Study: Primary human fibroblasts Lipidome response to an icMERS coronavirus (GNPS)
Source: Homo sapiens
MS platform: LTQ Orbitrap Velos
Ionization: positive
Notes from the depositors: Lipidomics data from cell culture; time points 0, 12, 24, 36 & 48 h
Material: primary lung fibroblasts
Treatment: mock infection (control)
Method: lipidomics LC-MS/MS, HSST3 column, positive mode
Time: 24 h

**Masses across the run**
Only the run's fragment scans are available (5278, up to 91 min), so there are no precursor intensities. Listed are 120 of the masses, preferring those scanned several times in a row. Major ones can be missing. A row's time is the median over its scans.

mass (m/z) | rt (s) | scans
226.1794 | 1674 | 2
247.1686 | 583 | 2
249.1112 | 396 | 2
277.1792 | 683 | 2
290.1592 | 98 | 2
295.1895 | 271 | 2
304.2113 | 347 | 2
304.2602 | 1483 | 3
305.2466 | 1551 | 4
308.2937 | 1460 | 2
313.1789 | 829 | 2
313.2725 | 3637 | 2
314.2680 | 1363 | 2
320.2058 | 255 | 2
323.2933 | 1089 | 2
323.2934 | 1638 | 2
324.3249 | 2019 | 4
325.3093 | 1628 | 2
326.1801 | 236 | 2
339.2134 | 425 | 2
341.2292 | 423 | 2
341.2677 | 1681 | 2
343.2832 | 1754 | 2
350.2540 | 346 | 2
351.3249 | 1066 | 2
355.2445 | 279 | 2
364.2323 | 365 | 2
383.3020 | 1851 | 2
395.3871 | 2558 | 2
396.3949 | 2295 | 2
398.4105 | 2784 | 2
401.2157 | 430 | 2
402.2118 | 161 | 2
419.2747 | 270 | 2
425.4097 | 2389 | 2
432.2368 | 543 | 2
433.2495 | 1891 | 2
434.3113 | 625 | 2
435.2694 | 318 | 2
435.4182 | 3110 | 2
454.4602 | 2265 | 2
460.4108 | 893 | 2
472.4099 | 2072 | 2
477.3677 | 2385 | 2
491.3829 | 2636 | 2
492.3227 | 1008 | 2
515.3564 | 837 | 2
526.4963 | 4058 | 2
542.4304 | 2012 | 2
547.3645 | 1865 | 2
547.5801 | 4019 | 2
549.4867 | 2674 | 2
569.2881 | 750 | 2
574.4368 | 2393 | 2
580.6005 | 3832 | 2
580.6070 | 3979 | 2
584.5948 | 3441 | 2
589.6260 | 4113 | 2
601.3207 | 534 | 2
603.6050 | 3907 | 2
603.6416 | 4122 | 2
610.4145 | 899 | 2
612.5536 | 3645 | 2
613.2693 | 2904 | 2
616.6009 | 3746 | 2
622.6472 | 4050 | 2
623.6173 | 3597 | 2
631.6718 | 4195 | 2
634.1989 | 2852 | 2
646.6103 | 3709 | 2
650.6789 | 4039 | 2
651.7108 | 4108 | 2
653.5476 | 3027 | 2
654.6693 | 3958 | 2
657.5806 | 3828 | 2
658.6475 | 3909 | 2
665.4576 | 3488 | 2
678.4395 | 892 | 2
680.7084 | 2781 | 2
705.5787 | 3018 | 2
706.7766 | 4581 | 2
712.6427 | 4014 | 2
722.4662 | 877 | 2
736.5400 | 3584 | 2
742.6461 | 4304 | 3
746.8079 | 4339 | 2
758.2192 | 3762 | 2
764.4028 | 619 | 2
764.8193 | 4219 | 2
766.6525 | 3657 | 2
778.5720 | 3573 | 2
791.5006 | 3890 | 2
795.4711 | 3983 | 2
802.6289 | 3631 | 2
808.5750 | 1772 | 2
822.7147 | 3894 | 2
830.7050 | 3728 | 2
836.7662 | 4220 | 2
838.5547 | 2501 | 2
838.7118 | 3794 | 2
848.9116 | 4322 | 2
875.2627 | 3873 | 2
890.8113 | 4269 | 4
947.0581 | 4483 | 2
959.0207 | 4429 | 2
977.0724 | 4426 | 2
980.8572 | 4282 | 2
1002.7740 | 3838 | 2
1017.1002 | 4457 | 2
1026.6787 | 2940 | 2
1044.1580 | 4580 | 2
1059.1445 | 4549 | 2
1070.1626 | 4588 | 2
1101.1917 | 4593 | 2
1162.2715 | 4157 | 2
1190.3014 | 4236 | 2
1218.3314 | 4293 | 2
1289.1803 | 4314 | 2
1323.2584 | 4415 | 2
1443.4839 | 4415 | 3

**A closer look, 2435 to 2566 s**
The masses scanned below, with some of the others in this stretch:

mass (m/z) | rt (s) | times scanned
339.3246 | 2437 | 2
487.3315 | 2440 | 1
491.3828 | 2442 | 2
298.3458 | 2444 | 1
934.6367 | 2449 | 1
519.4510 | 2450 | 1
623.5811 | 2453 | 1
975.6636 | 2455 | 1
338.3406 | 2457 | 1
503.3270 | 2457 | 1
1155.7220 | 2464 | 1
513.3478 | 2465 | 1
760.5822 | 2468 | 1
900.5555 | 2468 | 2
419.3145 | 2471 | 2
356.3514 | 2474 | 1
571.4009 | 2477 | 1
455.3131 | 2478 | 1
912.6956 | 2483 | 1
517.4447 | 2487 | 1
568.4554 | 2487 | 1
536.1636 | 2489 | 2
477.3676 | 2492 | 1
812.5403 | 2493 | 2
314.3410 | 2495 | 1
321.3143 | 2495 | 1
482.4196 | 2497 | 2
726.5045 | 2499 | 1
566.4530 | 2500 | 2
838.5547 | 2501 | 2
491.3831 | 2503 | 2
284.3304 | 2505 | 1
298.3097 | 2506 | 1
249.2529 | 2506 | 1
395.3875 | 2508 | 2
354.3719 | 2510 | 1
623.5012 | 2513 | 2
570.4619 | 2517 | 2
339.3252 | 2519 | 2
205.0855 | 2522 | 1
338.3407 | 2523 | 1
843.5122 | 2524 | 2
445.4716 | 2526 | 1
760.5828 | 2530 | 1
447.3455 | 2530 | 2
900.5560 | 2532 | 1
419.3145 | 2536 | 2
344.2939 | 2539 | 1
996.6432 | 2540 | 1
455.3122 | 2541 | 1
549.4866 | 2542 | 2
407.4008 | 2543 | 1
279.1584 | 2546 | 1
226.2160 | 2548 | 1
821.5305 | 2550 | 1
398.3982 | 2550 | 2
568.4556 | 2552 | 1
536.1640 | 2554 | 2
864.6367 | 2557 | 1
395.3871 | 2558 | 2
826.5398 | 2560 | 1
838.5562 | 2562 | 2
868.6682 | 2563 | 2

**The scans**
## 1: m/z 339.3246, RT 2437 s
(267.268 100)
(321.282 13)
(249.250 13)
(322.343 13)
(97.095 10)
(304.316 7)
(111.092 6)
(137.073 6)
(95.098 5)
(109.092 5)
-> Tentative composition C22H43O2+.
Peaks:
m/z 267.268 C18H35O+ (C4H8O lost)

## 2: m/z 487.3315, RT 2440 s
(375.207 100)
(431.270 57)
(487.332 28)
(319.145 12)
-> Likely formula C30H47O3P ([M+H]+, ion C30H48O3P+). Class: Benzene and substituted derivatives.
Peaks:
m/z 319.145 C18H24O3P+
m/z 375.207 C22H32O3P+
m/z 431.270 C26H40O3P+ (C4H8 lost)
m/z 487.332 precursor

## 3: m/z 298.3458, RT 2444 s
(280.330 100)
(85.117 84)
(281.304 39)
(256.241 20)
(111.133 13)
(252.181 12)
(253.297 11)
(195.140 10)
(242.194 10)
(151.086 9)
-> Tentative composition C20H44N+.

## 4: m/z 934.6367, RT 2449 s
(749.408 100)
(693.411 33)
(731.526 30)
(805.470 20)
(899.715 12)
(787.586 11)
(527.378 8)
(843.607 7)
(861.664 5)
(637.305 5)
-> Tentative composition C56H88NO10+. This scan alone may not settle the call.

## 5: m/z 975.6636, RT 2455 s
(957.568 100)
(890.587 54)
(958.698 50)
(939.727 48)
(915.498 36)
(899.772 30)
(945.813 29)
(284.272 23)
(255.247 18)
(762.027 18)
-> Tentative composition C58H91N2O10+. Another ion of the same compound would help confirm this. Much of the strong signal is not assigned to this ion.

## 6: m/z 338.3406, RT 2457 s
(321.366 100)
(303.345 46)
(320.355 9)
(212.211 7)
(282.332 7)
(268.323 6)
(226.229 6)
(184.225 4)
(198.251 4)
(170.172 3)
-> Tentative composition C22H44NO+. This scan alone may not settle the call. Much of the strong signal is not assigned to this ion.

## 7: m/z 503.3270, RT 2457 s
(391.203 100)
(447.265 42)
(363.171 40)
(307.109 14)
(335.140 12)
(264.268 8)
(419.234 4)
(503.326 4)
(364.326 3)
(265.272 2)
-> [M+H]+ of C30H47O4P; a weak lead is bis(2,4-ditert-butylphenyl) ethyl phosphate, CCOP(=O)(Oc1ccc(C(C)(C)C)cc1C(C)(C)C)Oc1ccc(C(C)(C)C)cc1C(C)(C)C or something close to it.
Peaks:
m/z 307.109 C16H20O4P+
m/z 335.140 C18H24O4P+
m/z 363.171 C20H28O4P+
m/z 391.203 C22H32O4P+
m/z 419.234 C24H36O4P+ (C6H12 lost)
m/z 447.265 C26H40O4P+ (C4H8 lost)
m/z 503.326 precursor
Structure candidates for C30H47O4P [M+H]+, most likely first:
bis(2,4-ditert-butylphenyl) ethyl phosphate, CCOP(=O)(Oc1ccc(C(C)(C)C)cc1C(C)(C)C)Oc1ccc(C(C)(C)C)cc1C(C)(C)C (47%)
other (53%)

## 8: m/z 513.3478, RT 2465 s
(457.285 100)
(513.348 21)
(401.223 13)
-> Tentative composition C32H50O3P+.
Peaks:
m/z 401.223 C24H34O3P+
m/z 457.285 C28H42O3P+ (C4H8 lost)
m/z 513.348 precursor
Structure candidates for C32H49O3P [M+H]+, most likely first:
CC(C)COp1oc2c(C(C)(C)C)cc(C(C)(C)C)cc2c2cc(C(C)(C)C)cc(C(C)(C)C)c2o1 (12%)
CCCCOp1oc2c(C(C)(C)C)cc(C(C)(C)C)cc2c2cc(C(C)(C)C)cc(C(C)(C)C)c2o1 (in silico) (8%)
CC(C)COp1oc2c(CC(C)C)cc(CC(C)C)cc2c2cc(CC(C)C)cc(CC(C)C)c2o1 (4%)
other (76%)

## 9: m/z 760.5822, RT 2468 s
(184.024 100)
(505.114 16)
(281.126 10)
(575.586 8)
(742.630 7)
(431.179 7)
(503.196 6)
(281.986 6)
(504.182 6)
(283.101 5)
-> A weak lead: PC 34:1, C42H82NO8P, [M+H]+.
Peaks:
m/z 184.024 C7H6NO5+
m/z 281.126 C14H19NO5+•

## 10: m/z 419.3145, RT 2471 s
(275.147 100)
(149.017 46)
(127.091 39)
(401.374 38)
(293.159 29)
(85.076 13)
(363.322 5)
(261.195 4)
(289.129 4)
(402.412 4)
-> Ion formula C26H43O4+; adduct and structure open. This scan alone may not settle the call. Much of the strong signal is not assigned to this ion.

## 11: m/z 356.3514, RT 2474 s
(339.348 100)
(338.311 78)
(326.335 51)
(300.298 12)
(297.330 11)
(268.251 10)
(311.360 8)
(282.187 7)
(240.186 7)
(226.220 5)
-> Tentative composition C22H46NO2+.

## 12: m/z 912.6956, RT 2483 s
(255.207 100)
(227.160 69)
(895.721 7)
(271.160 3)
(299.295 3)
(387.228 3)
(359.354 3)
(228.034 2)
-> Ion formula C48H98NO14+; adduct and structure open. This scan alone may not settle the call. Much of the strong signal is not assigned to this ion.

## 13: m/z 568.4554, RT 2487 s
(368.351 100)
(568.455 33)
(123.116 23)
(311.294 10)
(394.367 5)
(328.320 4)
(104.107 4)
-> Tentative composition C33H62NO6+.
Peaks:
m/z 123.116 C9H15+
m/z 311.294 C20H39O2+
m/z 328.320 C20H42NO2+
m/z 368.351 C23H46NO2+
m/z 394.367 C25H48NO2+
m/z 568.455 precursor

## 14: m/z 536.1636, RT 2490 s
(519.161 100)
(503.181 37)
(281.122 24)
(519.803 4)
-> Reads as siloxane background ion. This scan alone may not settle the call.

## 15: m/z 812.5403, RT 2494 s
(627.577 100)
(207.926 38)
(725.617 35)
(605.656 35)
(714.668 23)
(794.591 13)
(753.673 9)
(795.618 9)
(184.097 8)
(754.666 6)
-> Tentative composition C44H79NO10P+. Much of the strong signal is not assigned to this ion.

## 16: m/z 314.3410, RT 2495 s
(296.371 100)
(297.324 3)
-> Tentative composition C20H44NO+. This scan alone may not settle the call.

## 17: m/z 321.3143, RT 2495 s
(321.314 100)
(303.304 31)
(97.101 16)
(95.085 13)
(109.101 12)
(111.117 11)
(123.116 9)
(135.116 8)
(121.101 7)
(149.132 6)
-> Ion formula C22H41O+; adduct and structure open.
Peaks:
m/z 95.085 C7H11+
m/z 97.101 C7H13+
m/z 109.101 C8H13+
m/z 111.117 C8H15+
m/z 121.101 C9H13+
m/z 123.116 C9H15+
m/z 135.116 C10H15+
m/z 149.132 C11H17+
m/z 303.304 C22H39+ (H2O lost)
m/z 321.314 precursor

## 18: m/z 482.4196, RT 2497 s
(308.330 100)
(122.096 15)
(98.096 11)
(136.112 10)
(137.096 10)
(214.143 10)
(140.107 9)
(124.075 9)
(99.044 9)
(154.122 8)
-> Tentative formulas, best first: C29H56NO4+ 0.77. Under C29H56NO4+: assigned ions: 308.330 C21H42N+, 214.143 C11H20NO3+, 154.122 C9H16NO+, 140.107 C8H14NO+, 137.096 C9H13O+, 136.112 C9H14N+, 124.075 C7H10NO+, 122.096 C8H12N+, 99.044 C5H7O2+, 98.096 C6H12N+.

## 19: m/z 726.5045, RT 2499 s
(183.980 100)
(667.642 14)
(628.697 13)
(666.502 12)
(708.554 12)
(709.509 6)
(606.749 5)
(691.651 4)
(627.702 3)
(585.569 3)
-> Likely formula C40H72NO8P ([M+H]+, ion C40H73NO8P+). Class: Glycerophospholipids. This scan alone may not settle the call.

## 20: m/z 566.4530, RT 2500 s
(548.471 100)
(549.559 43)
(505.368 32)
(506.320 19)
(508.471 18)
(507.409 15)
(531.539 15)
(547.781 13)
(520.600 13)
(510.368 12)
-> Ion formula C30H65NO6P+; adduct and structure open. This scan alone may not settle the call. Much of the strong signal is not assigned to this ion.

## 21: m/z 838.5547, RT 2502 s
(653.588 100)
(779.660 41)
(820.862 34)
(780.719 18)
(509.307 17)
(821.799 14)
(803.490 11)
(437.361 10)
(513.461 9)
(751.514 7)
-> Ion formula C46H81NO10P+; adduct and structure open. This scan alone may not settle the call.

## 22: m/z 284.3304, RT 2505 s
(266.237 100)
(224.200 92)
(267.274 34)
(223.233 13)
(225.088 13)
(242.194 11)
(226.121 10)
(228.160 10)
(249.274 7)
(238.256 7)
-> Tentative composition C19H42N+. Much of the strong signal is not assigned to this ion.

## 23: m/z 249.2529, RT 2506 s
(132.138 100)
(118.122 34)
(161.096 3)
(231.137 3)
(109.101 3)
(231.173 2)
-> Low-mass fragments fit 132.138 C7H18NO+, 118.122 C6H16NO+.

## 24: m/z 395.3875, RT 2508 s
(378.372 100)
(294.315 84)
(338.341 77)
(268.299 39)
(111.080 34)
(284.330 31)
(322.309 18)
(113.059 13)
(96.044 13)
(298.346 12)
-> Low-mass fragments fit 111.080 C7H11O+, 96.044 C5H6NO+.

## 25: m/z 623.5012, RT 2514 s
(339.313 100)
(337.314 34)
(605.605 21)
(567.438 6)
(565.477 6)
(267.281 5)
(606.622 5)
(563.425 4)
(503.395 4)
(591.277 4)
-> Ion formula C41H67O4+; adduct and structure open. This scan alone may not settle the call. Much of the strong signal is not assigned to this ion.

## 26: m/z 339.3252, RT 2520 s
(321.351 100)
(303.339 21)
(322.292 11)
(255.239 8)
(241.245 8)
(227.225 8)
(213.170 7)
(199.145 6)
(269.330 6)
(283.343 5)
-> Ion formula C22H43O2+; adduct and structure open. This scan alone may not settle the call. Much of the strong signal is not assigned to this ion.

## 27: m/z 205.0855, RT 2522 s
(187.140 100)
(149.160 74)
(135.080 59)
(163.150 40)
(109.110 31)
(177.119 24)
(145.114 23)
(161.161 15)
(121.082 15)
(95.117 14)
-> Tentative composition C12H13O3+. This scan alone may not settle the call. Much of the strong signal is not assigned to this ion.

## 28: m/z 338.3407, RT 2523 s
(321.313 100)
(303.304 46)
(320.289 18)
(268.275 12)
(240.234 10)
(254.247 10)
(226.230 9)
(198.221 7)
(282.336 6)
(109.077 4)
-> Likely formula C22H43NO ([M+H]+, ion C22H44NO+).

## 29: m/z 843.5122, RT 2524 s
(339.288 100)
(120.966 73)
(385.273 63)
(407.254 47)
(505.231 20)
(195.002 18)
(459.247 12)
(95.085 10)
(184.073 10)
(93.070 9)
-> Likely formula C46H77O10P ([M+Na]+, ion C46H77NaO10P+). Class: Glycerophospholipids.
Peaks:
m/z 93.070 C7H9+
m/z 95.085 C7H11+
m/z 195.002 C3H9NaO6P+
m/z 339.288 C21H39O3+
m/z 385.273 C25H37O3+
m/z 505.231 C25H39NaO7P+

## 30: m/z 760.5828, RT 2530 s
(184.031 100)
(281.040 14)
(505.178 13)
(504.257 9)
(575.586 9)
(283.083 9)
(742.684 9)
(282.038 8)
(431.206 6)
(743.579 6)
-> Ion formula C42H83NO8P+; adduct and structure open. Class: Glycerophospholipids.
Peaks:
m/z 281.040 C9H14O8P+

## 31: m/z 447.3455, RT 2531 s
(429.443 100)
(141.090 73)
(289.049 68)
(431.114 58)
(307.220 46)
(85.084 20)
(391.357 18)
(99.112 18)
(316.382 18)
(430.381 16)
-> Tentative composition C28H47O4+. Much of the strong signal is not assigned to this ion.

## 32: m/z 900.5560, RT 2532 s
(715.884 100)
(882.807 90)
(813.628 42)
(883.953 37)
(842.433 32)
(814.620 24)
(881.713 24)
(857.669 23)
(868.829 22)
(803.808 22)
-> Tentative composition C47H83NO13P+. Another ion of the same compound would help confirm this. Much of the strong signal is not assigned to this ion.

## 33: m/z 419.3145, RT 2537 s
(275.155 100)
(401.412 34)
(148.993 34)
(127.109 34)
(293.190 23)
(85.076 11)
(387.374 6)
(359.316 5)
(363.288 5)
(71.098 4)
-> Ion formula C26H43O4+; adduct and structure open. This scan alone may not settle the call. Much of the strong signal is not assigned to this ion.

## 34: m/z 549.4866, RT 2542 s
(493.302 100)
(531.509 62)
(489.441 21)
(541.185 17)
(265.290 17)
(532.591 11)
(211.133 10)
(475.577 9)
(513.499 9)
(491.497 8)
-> Tentative composition C35H65O4+. This scan alone may not settle the call. Much of the strong signal is not assigned to this ion.

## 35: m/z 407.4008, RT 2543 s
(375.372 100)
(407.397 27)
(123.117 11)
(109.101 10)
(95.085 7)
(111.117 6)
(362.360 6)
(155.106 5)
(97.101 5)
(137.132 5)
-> Low-mass fragments fit 123.117 C9H15+, 111.117 C8H15+, 109.101 C8H13+, 97.101 C7H13+, 95.085 C7H11+.

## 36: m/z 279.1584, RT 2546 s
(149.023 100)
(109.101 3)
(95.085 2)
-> [M+H]+ of C16H22O4; a weak lead is Dibutyl phthalate, CCCCOC(=O)c1ccccc1C(=O)OCCCC or something close to it.
Peaks:
m/z 149.023 C8H5O3+

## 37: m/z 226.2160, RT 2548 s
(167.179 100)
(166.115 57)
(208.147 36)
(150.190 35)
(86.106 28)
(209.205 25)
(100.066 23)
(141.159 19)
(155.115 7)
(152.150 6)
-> Tentative composition C14H28NO+. Much of the strong signal is not assigned to this ion.

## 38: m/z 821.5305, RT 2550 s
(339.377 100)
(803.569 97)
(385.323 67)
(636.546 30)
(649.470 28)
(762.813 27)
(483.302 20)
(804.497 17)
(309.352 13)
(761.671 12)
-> Tentative composition C46H78O10P+. This scan alone may not settle the call. Much of the strong signal is not assigned to this ion.

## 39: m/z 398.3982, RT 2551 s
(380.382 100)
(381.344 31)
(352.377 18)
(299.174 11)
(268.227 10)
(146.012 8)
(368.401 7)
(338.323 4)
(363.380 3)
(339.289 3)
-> Tentative composition C25H52NO2+.

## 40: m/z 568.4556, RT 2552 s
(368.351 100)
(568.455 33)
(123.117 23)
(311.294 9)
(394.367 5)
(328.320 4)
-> Tentative composition C33H62NO6+.
Peaks:
m/z 123.117 C9H15+
m/z 311.294 C20H39O2+
m/z 328.320 C20H42NO2+
m/z 368.351 C23H46NO2+
m/z 394.367 C25H48NO2+
m/z 568.455 precursor

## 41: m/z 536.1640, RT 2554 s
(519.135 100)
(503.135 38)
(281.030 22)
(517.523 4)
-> Reads as siloxane background ion. This scan alone may not settle the call.

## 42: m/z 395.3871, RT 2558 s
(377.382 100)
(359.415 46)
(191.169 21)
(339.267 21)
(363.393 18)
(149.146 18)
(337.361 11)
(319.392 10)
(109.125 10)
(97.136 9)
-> Tentative composition C26H51O2+. Much of the strong signal is not assigned to this ion.

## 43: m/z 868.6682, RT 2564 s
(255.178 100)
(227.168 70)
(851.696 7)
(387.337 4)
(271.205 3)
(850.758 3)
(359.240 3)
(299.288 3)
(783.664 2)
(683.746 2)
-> Ion formula C46H94NO13+; adduct and structure open. This scan alone may not settle the call. Much of the strong signal is not assigned to this ion.

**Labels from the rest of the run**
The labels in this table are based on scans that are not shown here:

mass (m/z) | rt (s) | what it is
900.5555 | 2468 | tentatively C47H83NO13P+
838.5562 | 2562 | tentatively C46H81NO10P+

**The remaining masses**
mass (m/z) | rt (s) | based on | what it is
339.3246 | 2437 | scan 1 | tentatively C22H43O2+
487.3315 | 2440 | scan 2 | probably C30H47O3P [M+H]+
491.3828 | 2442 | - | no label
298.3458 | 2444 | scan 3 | tentatively C20H44N+
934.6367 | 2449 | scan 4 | tentatively C56H88NO10+
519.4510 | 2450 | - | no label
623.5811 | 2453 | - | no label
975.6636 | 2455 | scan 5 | tentatively C58H91N2O10+ (the spectrum may be mixed)
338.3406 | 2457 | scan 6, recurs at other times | tentatively C22H44NO+ (the spectrum may be mixed) (perhaps background, or a peak's tail)
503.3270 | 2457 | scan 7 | tentatively bis(2,4-ditert-butylphenyl) ethyl phosphate or an isomer, C30H47O4P [M+H]+, usually a lab contaminant
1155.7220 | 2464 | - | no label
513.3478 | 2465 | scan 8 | tentatively C32H50O3P+
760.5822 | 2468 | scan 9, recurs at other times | tentatively PC 34:1, C42H82NO8P [M+H]+ (perhaps background, or a peak's tail)
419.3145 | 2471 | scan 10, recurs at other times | probably C26H43O4+ (the spectrum may be mixed) (perhaps background, or a peak's tail)
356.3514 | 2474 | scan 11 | tentatively C22H46NO2+
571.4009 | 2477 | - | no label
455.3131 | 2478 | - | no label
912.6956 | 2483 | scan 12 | probably C48H98NO14+ (the spectrum may be mixed)
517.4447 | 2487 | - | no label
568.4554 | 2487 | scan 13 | tentatively C33H62NO6+
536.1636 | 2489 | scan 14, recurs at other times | probably a siloxane background ion (perhaps background, or a peak's tail)
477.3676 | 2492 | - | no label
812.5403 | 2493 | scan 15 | tentatively C44H79NO10P+ (the spectrum may be mixed)
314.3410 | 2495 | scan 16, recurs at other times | tentatively C20H44NO+ (perhaps background, or a peak's tail)
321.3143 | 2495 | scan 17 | C22H41O+
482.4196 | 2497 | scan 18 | no label
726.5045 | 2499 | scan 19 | probably C40H72NO8P [M+H]+
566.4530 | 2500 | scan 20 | probably C30H65NO6P+ (the spectrum may be mixed)
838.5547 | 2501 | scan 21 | probably C46H81NO10P+
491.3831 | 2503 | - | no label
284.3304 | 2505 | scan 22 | tentatively C19H42N+ (the spectrum may be mixed)
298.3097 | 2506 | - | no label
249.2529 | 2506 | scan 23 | no label
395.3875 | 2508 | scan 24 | no label
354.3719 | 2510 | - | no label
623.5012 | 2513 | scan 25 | probably C41H67O4+ (the spectrum may be mixed)
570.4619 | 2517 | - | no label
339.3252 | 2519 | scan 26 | probably C22H43O2+ (the spectrum may be mixed)
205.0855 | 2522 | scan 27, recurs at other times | tentatively C12H13O3+ (the spectrum may be mixed) (perhaps background, or a peak's tail)
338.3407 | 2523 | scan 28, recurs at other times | probably C22H43NO [M+H]+ (perhaps background, or a peak's tail)
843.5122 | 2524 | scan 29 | probably C46H77O10P [M+Na]+
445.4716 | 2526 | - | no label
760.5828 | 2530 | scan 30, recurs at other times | C42H83NO8P+ (perhaps background, or a peak's tail)
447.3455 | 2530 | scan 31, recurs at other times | tentatively C28H47O4+ (the spectrum may be mixed) (perhaps background, or a peak's tail)
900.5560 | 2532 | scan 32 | tentatively C47H83NO13P+ (the spectrum may be mixed)
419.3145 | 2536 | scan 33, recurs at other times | probably C26H43O4+ (the spectrum may be mixed) (perhaps background, or a peak's tail)
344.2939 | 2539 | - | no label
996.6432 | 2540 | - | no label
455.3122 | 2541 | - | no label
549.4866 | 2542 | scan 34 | tentatively C35H65O4+ (the spectrum may be mixed)
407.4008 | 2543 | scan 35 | no label
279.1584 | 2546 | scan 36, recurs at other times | tentatively Dibutyl phthalate or an isomer, C16H22O4 [M+H]+, usually a lab contaminant (perhaps background, or a peak's tail)
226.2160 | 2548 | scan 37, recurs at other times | tentatively C14H28NO+ (the spectrum may be mixed) (perhaps background, or a peak's tail)
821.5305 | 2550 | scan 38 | tentatively C46H78O10P+ (the spectrum may be mixed)
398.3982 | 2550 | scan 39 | tentatively C25H52NO2+
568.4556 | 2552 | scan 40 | tentatively C33H62NO6+
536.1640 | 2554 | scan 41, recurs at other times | probably a siloxane background ion (perhaps background, or a peak's tail)
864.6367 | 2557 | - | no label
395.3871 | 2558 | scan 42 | tentatively C26H51O2+ (the spectrum may be mixed)
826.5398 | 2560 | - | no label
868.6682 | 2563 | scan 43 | probably C46H94NO13+ (the spectrum may be mixed)